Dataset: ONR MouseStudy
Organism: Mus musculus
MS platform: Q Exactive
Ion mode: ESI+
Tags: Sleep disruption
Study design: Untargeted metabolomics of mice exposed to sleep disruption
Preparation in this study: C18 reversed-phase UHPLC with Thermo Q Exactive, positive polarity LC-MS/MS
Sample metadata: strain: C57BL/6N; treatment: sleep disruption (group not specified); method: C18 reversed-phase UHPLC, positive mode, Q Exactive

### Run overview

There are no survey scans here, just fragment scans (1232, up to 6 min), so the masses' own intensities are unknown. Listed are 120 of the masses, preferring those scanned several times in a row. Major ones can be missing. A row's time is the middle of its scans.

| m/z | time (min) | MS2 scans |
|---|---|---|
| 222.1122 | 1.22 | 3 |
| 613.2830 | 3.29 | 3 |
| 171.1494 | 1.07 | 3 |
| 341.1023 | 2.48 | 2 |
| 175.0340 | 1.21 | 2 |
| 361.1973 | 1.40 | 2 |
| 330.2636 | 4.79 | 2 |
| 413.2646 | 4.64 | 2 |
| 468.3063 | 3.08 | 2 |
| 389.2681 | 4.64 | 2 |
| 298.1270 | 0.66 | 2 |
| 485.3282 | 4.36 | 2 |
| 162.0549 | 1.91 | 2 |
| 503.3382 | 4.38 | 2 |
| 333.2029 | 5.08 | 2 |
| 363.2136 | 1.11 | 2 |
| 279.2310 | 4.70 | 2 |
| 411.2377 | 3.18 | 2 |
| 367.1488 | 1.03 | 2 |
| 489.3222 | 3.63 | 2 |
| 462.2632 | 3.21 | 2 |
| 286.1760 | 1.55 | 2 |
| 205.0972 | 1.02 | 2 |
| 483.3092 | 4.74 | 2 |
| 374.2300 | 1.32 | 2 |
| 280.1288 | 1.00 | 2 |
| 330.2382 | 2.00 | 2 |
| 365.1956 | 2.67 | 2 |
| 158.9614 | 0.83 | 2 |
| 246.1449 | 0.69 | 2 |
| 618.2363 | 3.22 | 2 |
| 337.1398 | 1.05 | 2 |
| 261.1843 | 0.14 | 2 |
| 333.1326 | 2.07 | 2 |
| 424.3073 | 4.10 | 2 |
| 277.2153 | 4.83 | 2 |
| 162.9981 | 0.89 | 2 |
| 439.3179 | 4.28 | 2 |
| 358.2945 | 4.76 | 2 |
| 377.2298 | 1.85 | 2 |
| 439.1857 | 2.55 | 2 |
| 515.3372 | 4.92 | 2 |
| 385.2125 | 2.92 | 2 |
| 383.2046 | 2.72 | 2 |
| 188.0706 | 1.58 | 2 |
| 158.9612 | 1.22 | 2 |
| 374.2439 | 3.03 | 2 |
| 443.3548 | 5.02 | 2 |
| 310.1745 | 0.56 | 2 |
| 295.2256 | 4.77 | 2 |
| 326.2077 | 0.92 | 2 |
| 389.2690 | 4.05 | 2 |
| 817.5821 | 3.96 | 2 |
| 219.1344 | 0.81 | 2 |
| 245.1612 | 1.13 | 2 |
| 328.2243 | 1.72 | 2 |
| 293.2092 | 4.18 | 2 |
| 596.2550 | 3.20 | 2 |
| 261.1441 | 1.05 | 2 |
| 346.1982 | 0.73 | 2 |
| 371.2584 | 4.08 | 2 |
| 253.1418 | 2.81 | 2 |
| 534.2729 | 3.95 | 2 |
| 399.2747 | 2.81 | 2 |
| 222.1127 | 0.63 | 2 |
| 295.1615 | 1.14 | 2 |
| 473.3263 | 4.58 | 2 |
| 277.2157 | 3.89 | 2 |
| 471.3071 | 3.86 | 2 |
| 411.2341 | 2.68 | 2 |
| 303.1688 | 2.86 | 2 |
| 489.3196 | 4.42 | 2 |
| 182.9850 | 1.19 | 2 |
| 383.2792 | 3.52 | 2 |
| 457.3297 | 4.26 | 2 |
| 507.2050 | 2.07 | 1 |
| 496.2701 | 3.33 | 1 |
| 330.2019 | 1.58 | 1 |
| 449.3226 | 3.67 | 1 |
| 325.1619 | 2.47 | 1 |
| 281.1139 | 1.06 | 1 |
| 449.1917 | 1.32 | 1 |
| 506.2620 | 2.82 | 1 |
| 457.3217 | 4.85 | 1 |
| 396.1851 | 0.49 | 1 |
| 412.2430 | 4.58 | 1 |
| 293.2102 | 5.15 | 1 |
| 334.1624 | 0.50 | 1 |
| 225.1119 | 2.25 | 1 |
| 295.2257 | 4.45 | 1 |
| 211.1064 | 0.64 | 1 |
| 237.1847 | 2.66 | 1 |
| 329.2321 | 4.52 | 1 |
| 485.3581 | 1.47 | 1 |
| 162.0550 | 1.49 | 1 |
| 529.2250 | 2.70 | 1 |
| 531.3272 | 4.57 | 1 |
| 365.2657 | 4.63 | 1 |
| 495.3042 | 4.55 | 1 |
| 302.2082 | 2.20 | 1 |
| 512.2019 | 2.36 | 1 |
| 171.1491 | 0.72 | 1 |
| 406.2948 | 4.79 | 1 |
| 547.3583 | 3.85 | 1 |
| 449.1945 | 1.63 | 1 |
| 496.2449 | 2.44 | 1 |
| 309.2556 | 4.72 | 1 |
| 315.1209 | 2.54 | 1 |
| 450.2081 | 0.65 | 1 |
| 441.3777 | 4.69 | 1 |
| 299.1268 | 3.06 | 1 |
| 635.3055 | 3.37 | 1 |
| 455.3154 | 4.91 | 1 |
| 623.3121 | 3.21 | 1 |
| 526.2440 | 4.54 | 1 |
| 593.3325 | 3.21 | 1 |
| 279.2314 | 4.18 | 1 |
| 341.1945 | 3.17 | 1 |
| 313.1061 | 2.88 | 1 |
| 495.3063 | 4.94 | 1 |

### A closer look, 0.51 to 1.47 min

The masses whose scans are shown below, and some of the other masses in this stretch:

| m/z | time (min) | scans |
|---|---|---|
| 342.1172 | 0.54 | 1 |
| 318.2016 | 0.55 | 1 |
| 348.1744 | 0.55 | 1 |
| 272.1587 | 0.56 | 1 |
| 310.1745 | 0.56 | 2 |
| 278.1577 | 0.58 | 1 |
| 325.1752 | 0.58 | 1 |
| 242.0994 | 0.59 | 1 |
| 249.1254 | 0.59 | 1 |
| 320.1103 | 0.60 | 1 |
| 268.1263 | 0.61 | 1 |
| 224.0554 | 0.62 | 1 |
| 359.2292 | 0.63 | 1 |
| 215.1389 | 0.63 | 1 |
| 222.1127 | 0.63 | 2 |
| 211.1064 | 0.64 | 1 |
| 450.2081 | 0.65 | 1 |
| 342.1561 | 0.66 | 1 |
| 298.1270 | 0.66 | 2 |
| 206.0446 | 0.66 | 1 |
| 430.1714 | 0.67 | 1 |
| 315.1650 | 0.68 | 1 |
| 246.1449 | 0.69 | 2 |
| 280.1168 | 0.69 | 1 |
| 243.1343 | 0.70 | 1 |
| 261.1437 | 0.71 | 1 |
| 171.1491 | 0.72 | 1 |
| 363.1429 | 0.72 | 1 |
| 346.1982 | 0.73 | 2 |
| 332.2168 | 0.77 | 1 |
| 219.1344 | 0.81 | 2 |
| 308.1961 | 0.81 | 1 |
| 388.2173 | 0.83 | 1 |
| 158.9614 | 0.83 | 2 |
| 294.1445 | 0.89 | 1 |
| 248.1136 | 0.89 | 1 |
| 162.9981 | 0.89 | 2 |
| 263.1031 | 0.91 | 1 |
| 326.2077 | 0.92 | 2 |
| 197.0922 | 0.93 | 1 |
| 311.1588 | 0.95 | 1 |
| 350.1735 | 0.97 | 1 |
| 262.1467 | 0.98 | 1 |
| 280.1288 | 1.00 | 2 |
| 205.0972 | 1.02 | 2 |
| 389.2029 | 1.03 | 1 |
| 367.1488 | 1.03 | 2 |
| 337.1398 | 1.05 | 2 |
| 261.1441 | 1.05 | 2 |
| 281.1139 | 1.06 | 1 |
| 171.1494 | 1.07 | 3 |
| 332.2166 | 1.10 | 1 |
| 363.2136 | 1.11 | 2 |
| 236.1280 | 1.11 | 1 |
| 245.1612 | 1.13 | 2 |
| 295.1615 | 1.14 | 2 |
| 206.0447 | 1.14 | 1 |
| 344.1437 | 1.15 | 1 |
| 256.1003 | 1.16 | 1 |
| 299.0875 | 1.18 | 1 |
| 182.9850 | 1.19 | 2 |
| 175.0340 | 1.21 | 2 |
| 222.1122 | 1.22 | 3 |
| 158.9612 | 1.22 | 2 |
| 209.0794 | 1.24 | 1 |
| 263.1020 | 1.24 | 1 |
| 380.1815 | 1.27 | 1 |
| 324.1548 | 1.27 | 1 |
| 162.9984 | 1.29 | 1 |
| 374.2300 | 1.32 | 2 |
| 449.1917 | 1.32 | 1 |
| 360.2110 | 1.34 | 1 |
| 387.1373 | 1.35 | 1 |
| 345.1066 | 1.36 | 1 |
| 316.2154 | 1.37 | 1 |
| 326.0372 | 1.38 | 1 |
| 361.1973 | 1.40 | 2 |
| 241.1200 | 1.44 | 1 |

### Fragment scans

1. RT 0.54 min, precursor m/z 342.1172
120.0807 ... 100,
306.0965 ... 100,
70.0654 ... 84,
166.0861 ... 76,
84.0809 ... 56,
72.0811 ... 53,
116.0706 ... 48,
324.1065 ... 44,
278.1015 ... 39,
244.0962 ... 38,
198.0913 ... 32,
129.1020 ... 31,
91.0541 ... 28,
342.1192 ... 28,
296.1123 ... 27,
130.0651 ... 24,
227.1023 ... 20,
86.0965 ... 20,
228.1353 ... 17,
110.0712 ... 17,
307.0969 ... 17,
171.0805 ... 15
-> C15H20NO8+; most likely C15H19NO8 as [M+H]+. No structure assigned. Estimated probability 0.96.
Peak formulas, by exact mass:
  70.0654 C4H8N+
  72.0811 C4H10N+
  84.0809 C5H10N+
  86.0965 C5H12N+
  91.0541 C7H7+
  116.0706 C5H10NO2+
  120.0807 C8H10N+
  130.0651 C9H8N+
  166.0861 C9H12NO2+
  171.0805 C12H11O+
  198.0913 C13H12NO+
  244.0962 C14H14NO3+
  278.1015 C14H16NO5+ (CH2O2 + H2O lost)
  296.1123 C14H18NO6+ (CH2O2 lost)
  306.0965 C15H16NO6+ (2 H2O lost)
  324.1065 C15H18NO7+ (H2O lost)
  342.1192 precursor
Possible structures for C15H19NO8 [M+H]+ (probability):
  O=C(O)C(Cc1ccccc1)NC(=O)C1OC(O)C(O)C(O)C1O (in silico) 0.15
  O=CC(O)C(O)C(O)C(O)C(=O)NC(Cc1ccccc1)C(=O)O (in silico) 0.03
  none of these 0.82

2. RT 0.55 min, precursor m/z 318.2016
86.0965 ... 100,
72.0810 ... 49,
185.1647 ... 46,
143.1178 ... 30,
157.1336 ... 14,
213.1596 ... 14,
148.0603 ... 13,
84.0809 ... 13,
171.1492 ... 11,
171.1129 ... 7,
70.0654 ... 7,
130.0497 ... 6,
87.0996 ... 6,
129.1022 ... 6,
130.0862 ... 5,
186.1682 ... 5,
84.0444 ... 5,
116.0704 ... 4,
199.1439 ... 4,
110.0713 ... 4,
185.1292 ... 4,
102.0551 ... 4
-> C14H28N3O5+; most likely C14H27N3O5 as [M+H]+. No structure assigned. Estimated probability 0.97.
Peak formulas, by exact mass:
  70.0654 C4H8N+
  72.0810 C4H10N+
  84.0444 C4H6NO+
  84.0809 C5H10N+
  86.0965 C5H12N+
  102.0551 C4H8NO2+
  110.0713 C5H8N3+
  116.0704 C5H10NO2+
  129.1022 C6H13N2O+
  130.0497 C5H8NO3+
  130.0862 C6H12NO2+
  143.1178 C7H15N2O+
  148.0603 C5H10NO4+
  157.1336 C8H17N2O+
  171.1129 C8H15N2O2+
  171.1492 C9H19N2O+
  185.1292 C9H17N2O2+
  185.1647 C10H21N2O+
  199.1439 C10H19N2O2+
  213.1596 C11H21N2O2+

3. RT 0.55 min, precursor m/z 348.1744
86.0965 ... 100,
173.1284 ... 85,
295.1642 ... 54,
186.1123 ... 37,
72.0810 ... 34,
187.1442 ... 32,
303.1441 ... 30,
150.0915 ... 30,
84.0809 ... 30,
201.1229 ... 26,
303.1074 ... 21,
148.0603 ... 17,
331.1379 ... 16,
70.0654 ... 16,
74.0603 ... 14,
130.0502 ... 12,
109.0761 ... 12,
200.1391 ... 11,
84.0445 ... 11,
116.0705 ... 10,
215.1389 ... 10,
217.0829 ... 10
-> C14H26N3O7+; most likely C14H25N3O7 as [M+H]+. No structure assigned. Estimated probability 0.97. Likely class: Polypeptides.
Peak formulas, by exact mass:
  70.0654 C4H8N+
  72.0810 C4H10N+
  74.0603 C3H8NO+
  84.0445 C4H6NO+
  84.0809 C5H10N+
  86.0965 C5H12N+
  109.0761 C6H9N2+
  116.0705 C5H10NO2+
  130.0502 C5H8NO3+
  148.0603 C5H10NO4+
  150.0915 C9H12NO+
  173.1284 C8H17N2O2+
  186.1123 C9H16NO3+
  187.1442 C9H19N2O2+
  200.1391 C9H18N3O2+
  201.1229 C9H17N2O3+
  215.1389 C10H19N2O3+
  217.0829 C8H13N2O5+

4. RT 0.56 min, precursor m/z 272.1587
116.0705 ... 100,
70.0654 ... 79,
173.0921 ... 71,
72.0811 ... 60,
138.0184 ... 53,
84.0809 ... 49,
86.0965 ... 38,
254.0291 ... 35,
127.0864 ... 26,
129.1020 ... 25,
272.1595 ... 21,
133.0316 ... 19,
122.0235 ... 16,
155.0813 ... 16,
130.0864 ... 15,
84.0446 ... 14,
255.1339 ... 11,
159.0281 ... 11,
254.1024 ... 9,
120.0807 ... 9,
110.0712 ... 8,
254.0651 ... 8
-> C12H22N3O4+; most likely C12H21N3O4 as [M+H]+. No structure assigned. Estimated probability 0.94.
Peak formulas, by exact mass:
  70.0654 C4H8N+
  72.0811 C4H10N+
  84.0446 C4H6NO+
  84.0809 C5H10N+
  86.0965 C5H12N+
  110.0712 C5H8N3+
  116.0705 C5H10NO2+
  120.0807 C8H10N+
  122.0235 C6H4NO2+
  127.0864 C6H11N2O+
  129.1020 C6H13N2O+
  130.0864 C6H12NO2+
  138.0184 C6H4NO3+
  155.0813 C7H11N2O2+
  159.0281 C4H5N3O4+•
  173.0921 C7H13N2O3+ (C5H9NO lost)
  255.1339 C12H19N2O4+ (NH3 lost)
  272.1595 precursor
Possible structures for C12H21N3O4 [M+H]+ (probability):
  Val-Gly-Pro, CC(C)C(N)C(=O)NCC(=O)N1CCCC1C(=O)O 0.17
  Gly-Val-Pro, CC(C)C(NC(=O)CN)C(=O)N1CCCC1C(=O)O 0.07
  none of these 0.76

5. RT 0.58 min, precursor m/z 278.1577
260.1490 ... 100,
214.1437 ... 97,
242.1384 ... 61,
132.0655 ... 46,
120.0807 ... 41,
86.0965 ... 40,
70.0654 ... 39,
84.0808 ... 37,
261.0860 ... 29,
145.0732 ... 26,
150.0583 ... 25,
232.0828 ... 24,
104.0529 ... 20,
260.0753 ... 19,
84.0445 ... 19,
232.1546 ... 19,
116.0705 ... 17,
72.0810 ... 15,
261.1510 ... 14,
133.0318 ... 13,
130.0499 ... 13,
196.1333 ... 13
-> C12H24NO6+; most likely C12H23NO6 as [M+H]+. No structure assigned. A better scan would help confirm this. Estimated probability 0.88.
Peak formulas, by exact mass:
  70.0654 C4H8N+
  72.0810 C4H10N+
  84.0445 C4H6NO+
  84.0808 C5H10N+
  86.0965 C5H12N+
  116.0705 C5H10NO2+
  120.0807 C8H10N+
  130.0499 C5H8NO3+
  132.0655 C5H10NO3+
  196.1333 C11H18NO2+
  214.1437 C11H20NO3+ (CH2O2 + H2O lost)
  232.1546 C11H22NO4+ (CH2O2 lost)
  242.1384 C12H20NO4+ (2 H2O lost)
  260.1490 C12H22NO5+ (H2O lost)

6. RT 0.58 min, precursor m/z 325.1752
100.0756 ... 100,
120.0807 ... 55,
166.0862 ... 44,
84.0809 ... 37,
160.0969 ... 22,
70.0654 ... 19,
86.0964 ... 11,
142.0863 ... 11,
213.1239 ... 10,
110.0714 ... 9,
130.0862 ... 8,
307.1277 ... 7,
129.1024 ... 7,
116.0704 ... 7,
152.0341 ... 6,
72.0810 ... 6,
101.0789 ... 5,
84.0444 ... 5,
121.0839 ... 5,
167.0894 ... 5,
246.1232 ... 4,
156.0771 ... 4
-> Ion formula probably C16H25N2O5+. This ion alone may not settle the call. Estimated probability 0.62.
Peak formulas, by exact mass:
  70.0654 C4H8N+
  72.0810 C4H10N+
  84.0444 C4H6NO+
  84.0809 C5H10N+
  86.0964 C5H12N+
  100.0756 C5H10NO+
  116.0704 C5H10NO2+
  120.0807 C8H10N+
  129.1024 C6H13N2O+
  130.0862 C6H12NO2+
  142.0863 C7H12NO2+
  152.0341 C7H6NO3+
  160.0969 C7H14NO3+
  166.0862 C9H12NO2+
  213.1239 C10H17N2O3+

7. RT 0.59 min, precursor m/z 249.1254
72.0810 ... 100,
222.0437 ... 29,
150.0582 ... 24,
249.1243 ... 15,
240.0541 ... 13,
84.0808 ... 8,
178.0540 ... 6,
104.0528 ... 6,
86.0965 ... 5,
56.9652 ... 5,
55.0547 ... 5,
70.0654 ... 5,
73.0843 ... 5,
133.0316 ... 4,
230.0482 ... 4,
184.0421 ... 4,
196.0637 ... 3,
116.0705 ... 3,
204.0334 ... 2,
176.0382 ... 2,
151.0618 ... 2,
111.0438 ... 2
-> Level 3: C10H20N2O3S | [M+H]+ | C(CSC)C(NC(=O)C(N)C(C)C)C(=O)O or isomer. (Organic acids and derivatives > Carboxylic acids and derivatives).
Peak formulas, by exact mass:
  55.0547 C4H7+
  70.0654 C4H8N+
  72.0810 C4H10N+
  84.0808 C5H10N+
  86.0965 C5H12N+
  104.0528 C4H10NS+
  133.0316 C5H9O2S+
  150.0582 C5H12NO2S+ (C5H9NO lost)
  249.1243 precursor

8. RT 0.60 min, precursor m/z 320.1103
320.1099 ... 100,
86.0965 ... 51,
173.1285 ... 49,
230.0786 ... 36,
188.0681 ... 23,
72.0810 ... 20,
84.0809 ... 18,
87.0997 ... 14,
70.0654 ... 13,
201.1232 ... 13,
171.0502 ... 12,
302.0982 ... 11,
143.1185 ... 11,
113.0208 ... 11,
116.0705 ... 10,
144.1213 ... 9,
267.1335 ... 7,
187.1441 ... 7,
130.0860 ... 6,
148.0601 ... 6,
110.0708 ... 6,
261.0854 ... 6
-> C14H19NNaO6+; most likely C14H19NO6 as [M+Na]+. No structure assigned. Estimated probability 0.95. Likely class: Carboxylic acids and derivatives.
Peak formulas, by exact mass:
  70.0654 C4H8N+
  72.0810 C4H10N+
  84.0809 C5H10N+
  86.0965 C5H12N+
  113.0208 C3H6NaO3+
  116.0705 C5H10NO2+
  130.0860 C6H12NO2+
  148.0601 C5H10NO4+
  188.0681 C9H11NNaO2+
  230.0786 C11H13NNaO3+ (C3H6O3 lost)
  302.0982 C14H17NNaO5+ (H2O lost)
  320.1099 precursor
Possible structures for C14H19NO6 [M+Na]+ (probability):
  O=C(O)C(Cc1ccccc1)NCC(=O)C(O)C(O)CO 0.15
  O=CC(NC(Cc1ccccc1)C(=O)O)C(O)C(O)CO (in silico) 0.05
  none of these 0.80

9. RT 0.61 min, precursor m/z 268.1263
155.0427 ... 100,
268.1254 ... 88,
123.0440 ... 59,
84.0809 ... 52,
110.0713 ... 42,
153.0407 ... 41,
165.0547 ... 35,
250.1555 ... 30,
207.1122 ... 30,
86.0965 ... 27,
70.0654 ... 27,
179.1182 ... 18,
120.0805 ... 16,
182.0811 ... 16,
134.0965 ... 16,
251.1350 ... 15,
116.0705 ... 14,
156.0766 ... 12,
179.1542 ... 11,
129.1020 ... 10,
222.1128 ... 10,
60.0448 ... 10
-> C10H19N3NaO4+; most likely C10H19N3O4 as [M+Na]+. No structure assigned. Estimated probability 0.93. Likely class: Carboxylic acids and derivatives. This ion alone may not settle the call.
Peak formulas, by exact mass:
  60.0448 C2H6NO+
  70.0654 C4H8N+
  84.0809 C5H10N+
  86.0965 C5H12N+
  110.0713 C5H8N3+
  116.0705 C5H10NO2+
  120.0805 C8H10N+
  123.0440 C7H7O2+
  129.1020 C6H13N2O+
  134.0965 C9H12N+
  155.0427 C4H8N2NaO3+
  156.0766 C6H10N3O2+
  165.0547 C9H9O3+
  179.1182 C10H15N2O+
  182.0811 C9H12NO3+
  268.1254 precursor

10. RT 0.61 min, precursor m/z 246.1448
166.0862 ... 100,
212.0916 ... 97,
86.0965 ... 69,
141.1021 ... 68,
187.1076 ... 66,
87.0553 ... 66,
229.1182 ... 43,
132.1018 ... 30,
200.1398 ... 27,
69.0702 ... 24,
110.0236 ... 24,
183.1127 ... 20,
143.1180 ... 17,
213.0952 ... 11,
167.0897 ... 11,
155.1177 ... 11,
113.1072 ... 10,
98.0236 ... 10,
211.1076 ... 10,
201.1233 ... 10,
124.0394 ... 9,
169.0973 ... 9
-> C10H20N3O4+; most likely C10H19N3O4 as [M+H]+. No structure assigned. Estimated probability 0.98. Likely class: Carboxylic acids and derivatives.
Peak formulas, by exact mass:
  69.0702 C5H9+
  86.0965 C5H12N+
  87.0553 C3H7N2O+
  98.0236 C4H4NO2+
  110.0236 C5H4NO2+
  113.1072 C6H13N2+
  124.0394 C6H6NO2+
  132.1018 C6H14NO2+
  141.1021 C7H13N2O+
  143.1180 C7H15N2O+
  155.1177 C8H15N2O+ (C2H5NO3 lost)
  166.0862 C9H12NO2+
  169.0973 C8H13N2O2+ (C2H7NO2 lost)
  183.1127 C9H15N2O2+ (CH5NO2 lost)
  187.1076 C8H15N2O3+ (C2H5NO lost)
  200.1398 C9H18N3O2+ (CH2O2 lost)
  201.1233 C9H17N2O3+ (CH3NO lost)
  211.1076 C10H15N2O3+ (H2O + NH3 lost)
  229.1182 C10H17N2O4+ (NH3 lost)
Possible structures for C10H19N3O4 [M+H]+ (probability):
  Asparaginyl-Isoleucine, CCC(C)C(NC(=O)C(N)CC(N)=O)C(=O)O 0.18
  Asn-Leu, CC(C)CC(NC(=O)C(N)CC(N)=O)C(=O)O 0.04
  none of these 0.78

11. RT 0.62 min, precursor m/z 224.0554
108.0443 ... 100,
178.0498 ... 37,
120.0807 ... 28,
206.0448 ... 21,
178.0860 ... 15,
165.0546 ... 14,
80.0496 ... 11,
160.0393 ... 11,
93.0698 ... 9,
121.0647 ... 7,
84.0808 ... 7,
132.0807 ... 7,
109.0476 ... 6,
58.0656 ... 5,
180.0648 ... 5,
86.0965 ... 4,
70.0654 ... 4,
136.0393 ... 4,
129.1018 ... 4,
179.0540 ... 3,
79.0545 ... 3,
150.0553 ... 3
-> C10H10NO5+; most likely C10H9NO5 as [M+H]+. No structure assigned. Estimated probability 0.73.
Peak formulas, by exact mass:
  80.0496 C5H6N+
  93.0698 C7H9+
  108.0443 C6H6NO+
  121.0647 C8H9O+
  160.0393 C9H6NO2+ (CH2O2 + H2O lost)
  165.0546 C9H9O3+ (CHNO2 lost)
  178.0498 C9H8NO3+ (CH2O2 lost)
  180.0648 C9H10NO3+ (CO2 lost)
  206.0448 C10H8NO4+ (H2O lost)
Possible structures for C10H9NO5 [M+H]+ (probability):
  O=Cc1ccc2n1C(CC(=O)O)C(=O)OC2 (in silico) 0.09
  O=C1C=CC(=NC(CC(=O)O)C(=O)O)C=C1 (in silico) 0.04
  none of these 0.87

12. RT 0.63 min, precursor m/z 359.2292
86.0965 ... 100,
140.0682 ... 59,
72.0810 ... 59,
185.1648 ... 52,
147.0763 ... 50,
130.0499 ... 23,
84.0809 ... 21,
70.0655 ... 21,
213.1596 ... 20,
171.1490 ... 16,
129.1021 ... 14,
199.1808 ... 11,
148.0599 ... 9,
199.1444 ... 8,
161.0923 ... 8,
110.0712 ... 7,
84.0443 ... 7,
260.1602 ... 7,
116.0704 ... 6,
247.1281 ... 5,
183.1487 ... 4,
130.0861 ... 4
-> C16H31N4O5+; most likely C16H30N4O5 as [M+H]+. No structure assigned. Estimated probability 0.96.
Peak formulas, by exact mass:
  70.0655 C4H8N+
  72.0810 C4H10N+
  84.0443 C4H6NO+
  84.0809 C5H10N+
  86.0965 C5H12N+
  110.0712 C5H8N3+
  116.0704 C5H10NO2+
  129.1021 C6H13N2O+
  130.0499 C5H8NO3+
  130.0861 C6H12NO2+
  147.0763 C5H11N2O3+
  148.0599 C5H10NO4+
  161.0923 C6H13N2O3+
  171.1490 C9H19N2O+
  183.1487 C10H19N2O+
  185.1648 C10H21N2O+
  199.1444 C10H19N2O2+
  199.1808 C11H23N2O+
  213.1596 C11H21N2O2+
  247.1281 C10H19N2O5+
  260.1602 C11H22N3O4+ (C5H9NO lost)

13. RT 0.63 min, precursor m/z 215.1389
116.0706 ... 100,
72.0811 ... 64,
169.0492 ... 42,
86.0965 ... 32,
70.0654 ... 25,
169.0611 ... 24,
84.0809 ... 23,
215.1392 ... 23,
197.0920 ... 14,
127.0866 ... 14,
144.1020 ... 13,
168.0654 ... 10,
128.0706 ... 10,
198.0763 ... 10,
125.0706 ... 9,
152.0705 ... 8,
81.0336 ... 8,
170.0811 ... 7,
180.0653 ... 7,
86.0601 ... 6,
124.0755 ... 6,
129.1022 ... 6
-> C10H19N2O3+; most likely C10H18N2O3 as [M+H]+. No structure assigned. Estimated probability 0.86. Likely class: Carboxylic acids and derivatives.
Peak formulas, by exact mass:
  70.0654 C4H8N+
  72.0811 C4H10N+
  81.0336 C5H5O+
  84.0809 C5H10N+
  86.0601 C4H8NO+
  86.0965 C5H12N+
  116.0706 C5H10NO2+ (C5H9NO lost)
  124.0755 C7H10NO+ (C3H9NO2 lost)
  125.0706 C6H9N2O+ (C4H10O2 lost)
  127.0866 C6H11N2O+ (C4H8O2 lost)
  128.0706 C6H10NO2+ (C4H9NO lost)
  129.1022 C6H13N2O+ (C4H6O2 lost)
  144.1020 C7H14NO2+ (C3H5NO lost)
  152.0705 C8H10NO2+
  170.0811 C8H12NO3+ (C2H7N lost)
  215.1392 precursor

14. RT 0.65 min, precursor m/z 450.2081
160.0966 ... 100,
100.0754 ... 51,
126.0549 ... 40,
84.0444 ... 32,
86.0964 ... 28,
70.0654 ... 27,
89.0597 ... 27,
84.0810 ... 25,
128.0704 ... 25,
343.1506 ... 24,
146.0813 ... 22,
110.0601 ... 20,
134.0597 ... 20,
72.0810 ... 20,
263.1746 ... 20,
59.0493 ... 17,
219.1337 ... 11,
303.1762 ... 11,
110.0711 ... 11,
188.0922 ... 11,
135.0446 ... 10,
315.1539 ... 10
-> Small ions: 146.0813 C6H12NO3+, 110.0711 C5H8N3+, 89.0597 C4H9O2+, 86.0964 C5H12N+, 84.0810 C5H10N+, 84.0444 C4H6NO+, 72.0810 C4H10N+, 70.0654 C4H8N+, 59.0493 C3H7O+. Often a marker: 89.0597 (polyethylene glycol unit), 86.0964 (leucine or isoleucine immonium), 84.0810 (lysine or pipecolate immonium); isomers are possible. Tentative formulas, best first: C18H32N3O10+, score 0.36. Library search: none.

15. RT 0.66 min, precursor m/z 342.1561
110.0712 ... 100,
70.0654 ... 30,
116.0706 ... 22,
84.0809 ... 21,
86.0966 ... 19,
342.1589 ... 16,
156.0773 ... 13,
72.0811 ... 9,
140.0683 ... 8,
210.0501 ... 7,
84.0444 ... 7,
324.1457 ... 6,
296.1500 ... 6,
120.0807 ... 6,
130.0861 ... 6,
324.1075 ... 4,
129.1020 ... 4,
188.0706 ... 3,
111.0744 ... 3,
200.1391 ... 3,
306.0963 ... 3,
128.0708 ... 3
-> The ion is C17H20N5O3+. Estimated probability 1.00. Likely class: Carboxylic acids and derivatives.
Peak formulas, by exact mass:
  70.0654 C4H8N+
  72.0811 C4H10N+
  84.0444 C4H6NO+
  84.0809 C5H10N+
  86.0966 C5H12N+
  110.0712 C5H8N3+
  116.0706 C5H10NO2+
  120.0807 C8H10N+
  130.0861 C6H12NO2+
  156.0773 C6H10N3O2+
  296.1500 C16H18N5O+ (CH2O2 lost)
  324.1457 C17H18N5O2+ (H2O lost)
  342.1589 precursor

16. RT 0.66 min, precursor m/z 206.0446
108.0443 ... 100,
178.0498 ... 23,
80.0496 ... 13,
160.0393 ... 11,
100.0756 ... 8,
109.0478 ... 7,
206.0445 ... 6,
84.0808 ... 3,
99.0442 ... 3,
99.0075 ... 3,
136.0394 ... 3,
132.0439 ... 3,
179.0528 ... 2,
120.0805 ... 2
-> Elutes with scan 11, and together they fit one molecule, C10H9NO5, as [M+H]+ there and [M+H-H2O]+ here. So this ion is probably C10H8NO4+.
Peak formulas, by exact mass:
  108.0443 C6H6NO+ (C4H2O3 lost)
  160.0393 C9H6NO2+ (CH2O2 lost)
  178.0498 C9H8NO3+ (CO lost)
  206.0445 precursor

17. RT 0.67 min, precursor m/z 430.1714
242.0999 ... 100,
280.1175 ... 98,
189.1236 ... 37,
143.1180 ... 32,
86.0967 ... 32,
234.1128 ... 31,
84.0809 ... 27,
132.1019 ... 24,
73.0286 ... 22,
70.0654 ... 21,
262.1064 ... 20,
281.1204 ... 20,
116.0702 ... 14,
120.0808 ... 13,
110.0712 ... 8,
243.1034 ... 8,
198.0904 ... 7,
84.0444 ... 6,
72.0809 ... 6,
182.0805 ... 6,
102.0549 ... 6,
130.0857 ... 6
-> C19H28NO10+; most likely C19H27NO10 as [M+H]+. No structure assigned. A better scan would help confirm this. Estimated probability 0.88.
Peak formulas, by exact mass:
  70.0654 C4H8N+
  72.0809 C4H10N+
  73.0286 C3H5O2+
  84.0444 C4H6NO+
  84.0809 C5H10N+
  86.0967 C5H12N+
  102.0549 C4H8NO2+
  116.0702 C5H10NO2+
  120.0808 C8H10N+
  130.0857 C6H12NO2+
  132.1019 C6H14NO2+
  182.0805 C9H12NO3+
  198.0904 C13H12NO+
  234.1128 C13H16NO3+
  262.1064 C14H16NO4+
  280.1175 C14H18NO5+

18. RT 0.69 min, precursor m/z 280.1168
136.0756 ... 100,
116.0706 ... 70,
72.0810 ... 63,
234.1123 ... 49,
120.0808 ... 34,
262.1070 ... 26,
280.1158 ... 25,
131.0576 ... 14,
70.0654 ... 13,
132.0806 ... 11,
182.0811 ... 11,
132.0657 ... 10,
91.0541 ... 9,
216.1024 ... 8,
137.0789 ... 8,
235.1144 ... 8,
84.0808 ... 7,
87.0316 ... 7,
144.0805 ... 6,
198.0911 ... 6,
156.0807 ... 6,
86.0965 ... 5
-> The ion is C14H18NO5+. Estimated probability 1.00. Likely class: Carboxylic acids and derivatives.
Peak formulas, by exact mass:
  70.0654 C4H8N+
  72.0810 C4H10N+
  84.0808 C5H10N+
  86.0965 C5H12N+
  91.0541 C7H7+
  116.0706 C5H10NO2+
  120.0808 C8H10N+
  132.0657 C5H10NO3+
  132.0806 C9H10N+
  136.0756 C8H10NO+
  144.0805 C10H10N+
  156.0807 C11H10N+
  182.0811 C9H12NO3+ (C5H6O2 lost)
  198.0911 C13H12NO+
  216.1024 C13H14NO2+ (CH2O2 + H2O lost)
  234.1123 C13H16NO3+ (CH2O2 lost)
  262.1070 C14H16NO4+ (H2O lost)
  280.1158 precursor

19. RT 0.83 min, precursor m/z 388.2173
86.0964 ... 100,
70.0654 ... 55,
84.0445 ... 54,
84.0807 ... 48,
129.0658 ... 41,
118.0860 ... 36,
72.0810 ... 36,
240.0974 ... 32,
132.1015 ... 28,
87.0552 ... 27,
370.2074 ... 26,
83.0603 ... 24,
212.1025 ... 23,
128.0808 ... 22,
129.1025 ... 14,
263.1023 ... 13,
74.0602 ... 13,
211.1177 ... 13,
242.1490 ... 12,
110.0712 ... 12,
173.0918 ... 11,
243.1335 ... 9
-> Ion formula probably C16H30N5O6+. Estimated probability 0.56.
Peak formulas, by exact mass:
  70.0654 C4H8N+
  72.0810 C4H10N+
  74.0602 C3H8NO+
  83.0603 C4H7N2+
  84.0445 C4H6NO+
  84.0807 C5H10N+
  86.0964 C5H12N+
  87.0552 C3H7N2O+
  110.0712 C5H8N3+
  118.0860 C5H12NO2+
  128.0808 C5H10N3O+
  129.0658 C5H9N2O2+
  129.1025 C6H13N2O+
  132.1015 C6H14NO2+
  173.0918 C7H13N2O3+
  212.1025 C9H14N3O3+
  240.0974 C10H14N3O4+
  242.1490 C11H20N3O3+
  243.1335 C11H19N2O4+
  263.1023 C13H15N2O4+
  370.2074 C16H28N5O5+ (H2O lost)

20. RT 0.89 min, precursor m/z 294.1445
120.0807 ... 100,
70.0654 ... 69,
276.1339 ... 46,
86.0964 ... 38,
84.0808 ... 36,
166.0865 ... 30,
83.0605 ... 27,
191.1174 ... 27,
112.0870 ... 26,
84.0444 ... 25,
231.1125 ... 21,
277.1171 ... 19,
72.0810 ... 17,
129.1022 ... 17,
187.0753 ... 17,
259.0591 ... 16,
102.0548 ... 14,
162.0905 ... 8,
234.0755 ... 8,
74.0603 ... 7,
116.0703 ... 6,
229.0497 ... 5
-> Tentatively Gln-Phe, NC(=O)CCC(N)C(=O)NC(Cc1ccccc1)C(=O)O or a related isomer (C14H19N3O4, [M+H]+). Estimated probability 0.62. Likely class: Carboxylic acids and derivatives.
Peak formulas, by exact mass:
  70.0654 C4H8N+
  72.0810 C4H10N+
  74.0603 C3H8NO+
  83.0605 C4H7N2+
  84.0444 C4H6NO+
  84.0808 C5H10N+
  86.0964 C5H12N+
  102.0548 C4H8NO2+
  112.0870 C5H10N3+
  116.0703 C5H10NO2+
  120.0807 C8H10N+
  129.1022 C6H13N2O+
  162.0905 C10H12NO+
  166.0865 C9H12NO2+
  187.0753 C12H11O2+
  191.1174 C11H15N2O+
  231.1125 C13H15N2O2+ (CH5NO2 lost)
  234.0755 C12H12NO4+ (C2H8N2 lost)
  276.1339 C14H18N3O3+ (H2O lost)
  277.1171 C14H17N2O4+ (NH3 lost)

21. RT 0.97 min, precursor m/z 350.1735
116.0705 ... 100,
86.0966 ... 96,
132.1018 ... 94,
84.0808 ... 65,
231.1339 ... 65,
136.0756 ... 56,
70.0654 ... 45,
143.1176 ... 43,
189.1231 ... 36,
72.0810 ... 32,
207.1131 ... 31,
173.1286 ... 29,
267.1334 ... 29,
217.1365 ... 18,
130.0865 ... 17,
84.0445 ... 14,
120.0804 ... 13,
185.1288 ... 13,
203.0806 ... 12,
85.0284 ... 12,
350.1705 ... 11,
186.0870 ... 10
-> C14H28N3O5S+; most likely C14H27N3O5S as [M+H]+. No structure assigned. A better scan would help confirm this. Estimated probability 0.90.
Peak formulas, by exact mass:
  70.0654 C4H8N+
  72.0810 C4H10N+
  84.0445 C4H6NO+
  84.0808 C5H10N+
  85.0284 C4H5O2+
  86.0966 C5H12N+
  116.0705 C5H10NO2+
  120.0804 C8H10N+
  130.0865 C6H12NO2+
  132.1018 C6H14NO2+
  136.0756 C8H10NO+
  143.1176 C7H15N2O+
  173.1286 C8H17N2O2+
  185.1288 C9H17N2O2+
  186.0870 C7H12N3O3+
  189.1231 C8H17N2O3+
  203.0806 C11H11N2O2+
  207.1131 C11H15N2O2+
  217.1365 C10H21N2OS+
  231.1339 C10H19N2O4+
  267.1334 C13H19N2O4+
  350.1705 precursor

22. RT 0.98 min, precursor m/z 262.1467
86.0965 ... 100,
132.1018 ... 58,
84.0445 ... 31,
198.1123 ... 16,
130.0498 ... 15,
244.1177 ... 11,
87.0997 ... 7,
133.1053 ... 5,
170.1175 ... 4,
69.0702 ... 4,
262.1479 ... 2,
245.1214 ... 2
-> Ion formula probably C11H21N2O5+. The selected precursor is its M+1 isotope peak. Estimated probability 0.53.

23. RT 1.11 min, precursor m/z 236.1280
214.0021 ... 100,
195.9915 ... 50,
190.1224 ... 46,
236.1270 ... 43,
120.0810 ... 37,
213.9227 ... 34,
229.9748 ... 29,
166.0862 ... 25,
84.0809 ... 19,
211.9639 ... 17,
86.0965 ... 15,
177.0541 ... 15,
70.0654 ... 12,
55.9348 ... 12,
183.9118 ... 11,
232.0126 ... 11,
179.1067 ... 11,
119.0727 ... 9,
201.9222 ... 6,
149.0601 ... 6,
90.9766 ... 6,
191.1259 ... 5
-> C13H18NO3+; most likely C13H17NO3 as [M+H]+. No structure assigned. Much of the strong signal is not assigned to this ion.

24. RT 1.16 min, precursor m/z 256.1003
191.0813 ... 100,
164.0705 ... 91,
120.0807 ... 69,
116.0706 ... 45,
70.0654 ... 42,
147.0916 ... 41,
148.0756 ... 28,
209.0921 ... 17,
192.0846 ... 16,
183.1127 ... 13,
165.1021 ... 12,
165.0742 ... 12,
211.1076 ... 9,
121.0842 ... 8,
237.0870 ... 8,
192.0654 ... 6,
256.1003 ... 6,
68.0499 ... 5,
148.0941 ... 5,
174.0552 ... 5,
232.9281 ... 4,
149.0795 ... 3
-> Small ions: 120.0807 C8H10N+, 116.0706 C5H10NO2+, 70.0654 C4H8N+, 68.0499 C4H6N+. Often a marker: 120.0807 (phenylalanine immonium), 70.0654 (proline immonium); isomers are possible. No formula scored well. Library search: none.

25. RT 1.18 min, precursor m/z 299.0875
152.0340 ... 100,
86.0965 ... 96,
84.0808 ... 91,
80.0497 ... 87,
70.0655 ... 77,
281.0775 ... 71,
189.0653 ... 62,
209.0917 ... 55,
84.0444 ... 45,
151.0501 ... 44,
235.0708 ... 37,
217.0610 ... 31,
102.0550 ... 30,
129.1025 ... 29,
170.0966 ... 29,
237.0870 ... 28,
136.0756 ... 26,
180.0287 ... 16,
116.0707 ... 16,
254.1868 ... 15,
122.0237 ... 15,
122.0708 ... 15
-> Mass differences fit H2O to 281.0775, CH2O2 + H2O to 235.0708. Tentative formulas, best first: C12H15N2O7+, score 0.83. The first would be C12H14N2O7 as [M+H]+. Under C12H15N2O7+: assigned product ions: 281.0775 C12H13N2O6+, 237.0870 C11H13N2O4+, 235.0708 C11H11N2O4+, 217.0610 C11H9N2O3+, 209.0917 C10H13N2O3+, 189.0653 C10H9N2O2+, 180.0287 C8H6NO4+, 152.0340 C7H6NO3+, 151.0501 C7H7N2O2+, 136.0756 C8H10NO+, 122.0237 C6H4NO2+, 116.0707 C5H10NO2+, 102.0550 C4H8NO2+, 84.0808 C5H10N+, 84.0444 C4H6NO+, 80.0497 C5H6N+, 70.0655 C4H8N+. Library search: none.

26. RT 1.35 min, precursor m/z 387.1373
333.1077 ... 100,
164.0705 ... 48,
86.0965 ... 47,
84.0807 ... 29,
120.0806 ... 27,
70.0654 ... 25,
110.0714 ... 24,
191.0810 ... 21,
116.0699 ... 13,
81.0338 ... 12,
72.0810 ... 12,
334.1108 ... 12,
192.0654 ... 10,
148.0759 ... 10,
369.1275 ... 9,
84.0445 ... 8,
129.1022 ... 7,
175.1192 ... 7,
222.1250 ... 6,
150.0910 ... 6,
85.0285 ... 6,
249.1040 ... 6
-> Small ions: 120.0806 C8H10N+, 116.0699 C5H10NO2+, 86.0965 C5H12N+, 85.0285 C4H5O2+, 84.0807 C5H10N+, 84.0445 C4H6NO+, 81.0338 C5H5O+, 72.0810 C4H10N+, 70.0654 C4H8N+. Often a marker: 120.0806 (phenylalanine immonium), 86.0965 (leucine or isoleucine immonium), 84.0807 (lysine or pipecolate immonium); isomers are possible. Tentative formulas, best first: C16H23N2O9+, score 0.18. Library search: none.

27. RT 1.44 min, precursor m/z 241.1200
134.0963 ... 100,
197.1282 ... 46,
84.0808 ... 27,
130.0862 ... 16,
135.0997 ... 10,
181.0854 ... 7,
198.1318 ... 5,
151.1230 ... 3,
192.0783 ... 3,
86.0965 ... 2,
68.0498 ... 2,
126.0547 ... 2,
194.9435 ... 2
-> Small ions: 134.0963 C9H12N+, 84.0808 C5H10N+. Often a marker: 84.0808 (lysine or pipecolate immonium); isomers are possible. No formula scored well. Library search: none.

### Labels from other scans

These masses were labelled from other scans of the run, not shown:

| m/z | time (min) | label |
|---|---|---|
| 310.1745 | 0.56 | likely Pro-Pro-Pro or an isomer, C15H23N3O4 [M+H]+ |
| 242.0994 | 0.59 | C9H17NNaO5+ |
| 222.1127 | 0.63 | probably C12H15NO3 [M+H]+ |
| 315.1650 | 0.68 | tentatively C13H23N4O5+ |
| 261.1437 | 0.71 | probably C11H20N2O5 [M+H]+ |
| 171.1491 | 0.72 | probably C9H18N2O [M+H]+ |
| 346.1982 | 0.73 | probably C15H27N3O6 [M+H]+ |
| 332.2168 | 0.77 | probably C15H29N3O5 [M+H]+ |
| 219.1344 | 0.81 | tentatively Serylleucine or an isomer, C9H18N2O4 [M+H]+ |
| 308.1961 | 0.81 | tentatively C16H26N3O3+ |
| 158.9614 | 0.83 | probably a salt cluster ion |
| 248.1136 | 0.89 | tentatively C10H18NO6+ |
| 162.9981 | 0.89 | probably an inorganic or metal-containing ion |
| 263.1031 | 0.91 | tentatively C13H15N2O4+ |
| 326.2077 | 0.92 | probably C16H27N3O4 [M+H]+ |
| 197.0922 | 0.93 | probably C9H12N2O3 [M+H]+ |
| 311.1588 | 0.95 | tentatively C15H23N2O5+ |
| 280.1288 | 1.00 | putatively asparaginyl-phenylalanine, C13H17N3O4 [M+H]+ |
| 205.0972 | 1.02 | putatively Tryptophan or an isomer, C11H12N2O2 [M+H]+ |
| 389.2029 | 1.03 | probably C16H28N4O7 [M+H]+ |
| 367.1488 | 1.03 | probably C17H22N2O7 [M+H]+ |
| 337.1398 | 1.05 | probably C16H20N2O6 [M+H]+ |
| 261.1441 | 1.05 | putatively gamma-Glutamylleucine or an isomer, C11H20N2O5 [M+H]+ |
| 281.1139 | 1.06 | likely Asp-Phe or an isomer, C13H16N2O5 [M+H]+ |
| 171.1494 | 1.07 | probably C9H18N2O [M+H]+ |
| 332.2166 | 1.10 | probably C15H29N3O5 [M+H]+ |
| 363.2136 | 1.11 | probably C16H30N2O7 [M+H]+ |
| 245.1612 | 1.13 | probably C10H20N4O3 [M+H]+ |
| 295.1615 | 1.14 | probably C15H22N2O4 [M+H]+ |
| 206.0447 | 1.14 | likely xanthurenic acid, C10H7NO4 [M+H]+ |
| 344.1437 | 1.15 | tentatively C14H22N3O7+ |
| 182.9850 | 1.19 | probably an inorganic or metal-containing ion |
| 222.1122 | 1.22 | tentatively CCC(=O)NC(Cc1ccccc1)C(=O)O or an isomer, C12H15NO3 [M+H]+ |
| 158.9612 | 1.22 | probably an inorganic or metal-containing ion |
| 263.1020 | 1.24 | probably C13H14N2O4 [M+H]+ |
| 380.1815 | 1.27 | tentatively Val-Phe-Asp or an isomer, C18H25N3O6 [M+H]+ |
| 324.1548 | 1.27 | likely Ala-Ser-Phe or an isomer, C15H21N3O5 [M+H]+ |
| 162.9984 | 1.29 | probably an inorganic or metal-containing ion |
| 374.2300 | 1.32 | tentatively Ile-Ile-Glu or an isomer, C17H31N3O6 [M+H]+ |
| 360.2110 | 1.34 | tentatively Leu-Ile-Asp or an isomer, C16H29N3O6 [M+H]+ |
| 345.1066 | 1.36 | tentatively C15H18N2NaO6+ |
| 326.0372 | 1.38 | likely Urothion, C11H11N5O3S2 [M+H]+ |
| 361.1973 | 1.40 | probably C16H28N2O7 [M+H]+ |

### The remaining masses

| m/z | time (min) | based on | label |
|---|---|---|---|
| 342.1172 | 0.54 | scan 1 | probably C15H19NO8 [M+H]+ |
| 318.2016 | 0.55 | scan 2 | probably C14H27N3O5 [M+H]+ |
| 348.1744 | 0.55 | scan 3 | probably C14H25N3O7 [M+H]+ |
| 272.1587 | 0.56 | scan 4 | probably C12H21N3O4 [M+H]+ |
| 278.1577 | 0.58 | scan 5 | probably C12H23NO6 [M+H]+ |
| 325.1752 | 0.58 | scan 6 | tentatively C16H25N2O5+ |
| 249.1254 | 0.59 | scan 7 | tentatively CSCCC(NC(=O)C(N)C(C)C)C(=O)O or an isomer, C10H20N2O3S [M+H]+ |
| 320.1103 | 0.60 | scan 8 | probably C14H19NO6 [M+Na]+ |
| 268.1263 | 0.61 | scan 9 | probably C10H19N3O4 [M+Na]+ |
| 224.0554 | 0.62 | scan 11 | probably C10H9NO5 [M+H]+ |
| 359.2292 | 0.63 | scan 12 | probably C16H30N4O5 [M+H]+ |
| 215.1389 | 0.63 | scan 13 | probably C10H18N2O3 [M+H]+ |
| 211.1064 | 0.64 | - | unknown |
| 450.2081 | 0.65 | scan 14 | unknown |
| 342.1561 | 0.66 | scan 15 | C17H20N5O3+ |
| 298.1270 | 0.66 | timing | probably [M+H]+ of the molecule that gives 320.1103 (C14H19NO6) |
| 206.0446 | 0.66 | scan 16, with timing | probably [M+H-H2O]+ of the molecule that gives 224.0554 (C10H9NO5) |
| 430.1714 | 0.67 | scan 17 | probably C19H27NO10 [M+H]+ |
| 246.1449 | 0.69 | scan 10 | probably C10H19N3O4 [M+H]+ |
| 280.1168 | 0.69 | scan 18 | C14H18NO5+ |
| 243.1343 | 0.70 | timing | probably [M+H-H2O]+ of the molecule that gives 261.1437 (C11H20N2O5) |
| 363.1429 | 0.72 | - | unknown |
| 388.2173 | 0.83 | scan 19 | tentatively C16H30N5O6+ |
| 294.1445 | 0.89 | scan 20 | tentatively Gln-Phe or an isomer, C14H19N3O4 [M+H]+ |
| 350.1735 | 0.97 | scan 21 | probably C14H27N3O5S [M+H]+ |
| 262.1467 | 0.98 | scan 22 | perhaps an isotope peak of C11H21N2O5+ |
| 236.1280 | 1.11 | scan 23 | probably C13H17NO3 [M+H]+ (the spectrum may be mixed) |
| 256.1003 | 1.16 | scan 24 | unknown |
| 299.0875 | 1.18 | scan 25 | unknown |
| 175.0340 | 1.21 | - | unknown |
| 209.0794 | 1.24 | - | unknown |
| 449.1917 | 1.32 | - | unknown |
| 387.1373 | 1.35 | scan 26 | unknown |
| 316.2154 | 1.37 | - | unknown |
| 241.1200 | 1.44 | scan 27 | unknown |

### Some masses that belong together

- At 0.60 min, 2 masses probably come from one molecule, C14H19NO6: 320.1103 [M+Na]+ and 298.1270 [M+H]+.
- At 0.62 min, 2 masses probably come from one molecule, C10H9NO5: 224.0554 [M+H]+ and 206.0446 [M+H-H2O]+.
- At 0.71 min, 2 masses probably come from one molecule, C11H20N2O5: 261.1437 [M+H]+ and 243.1343 [M+H-H2O]+.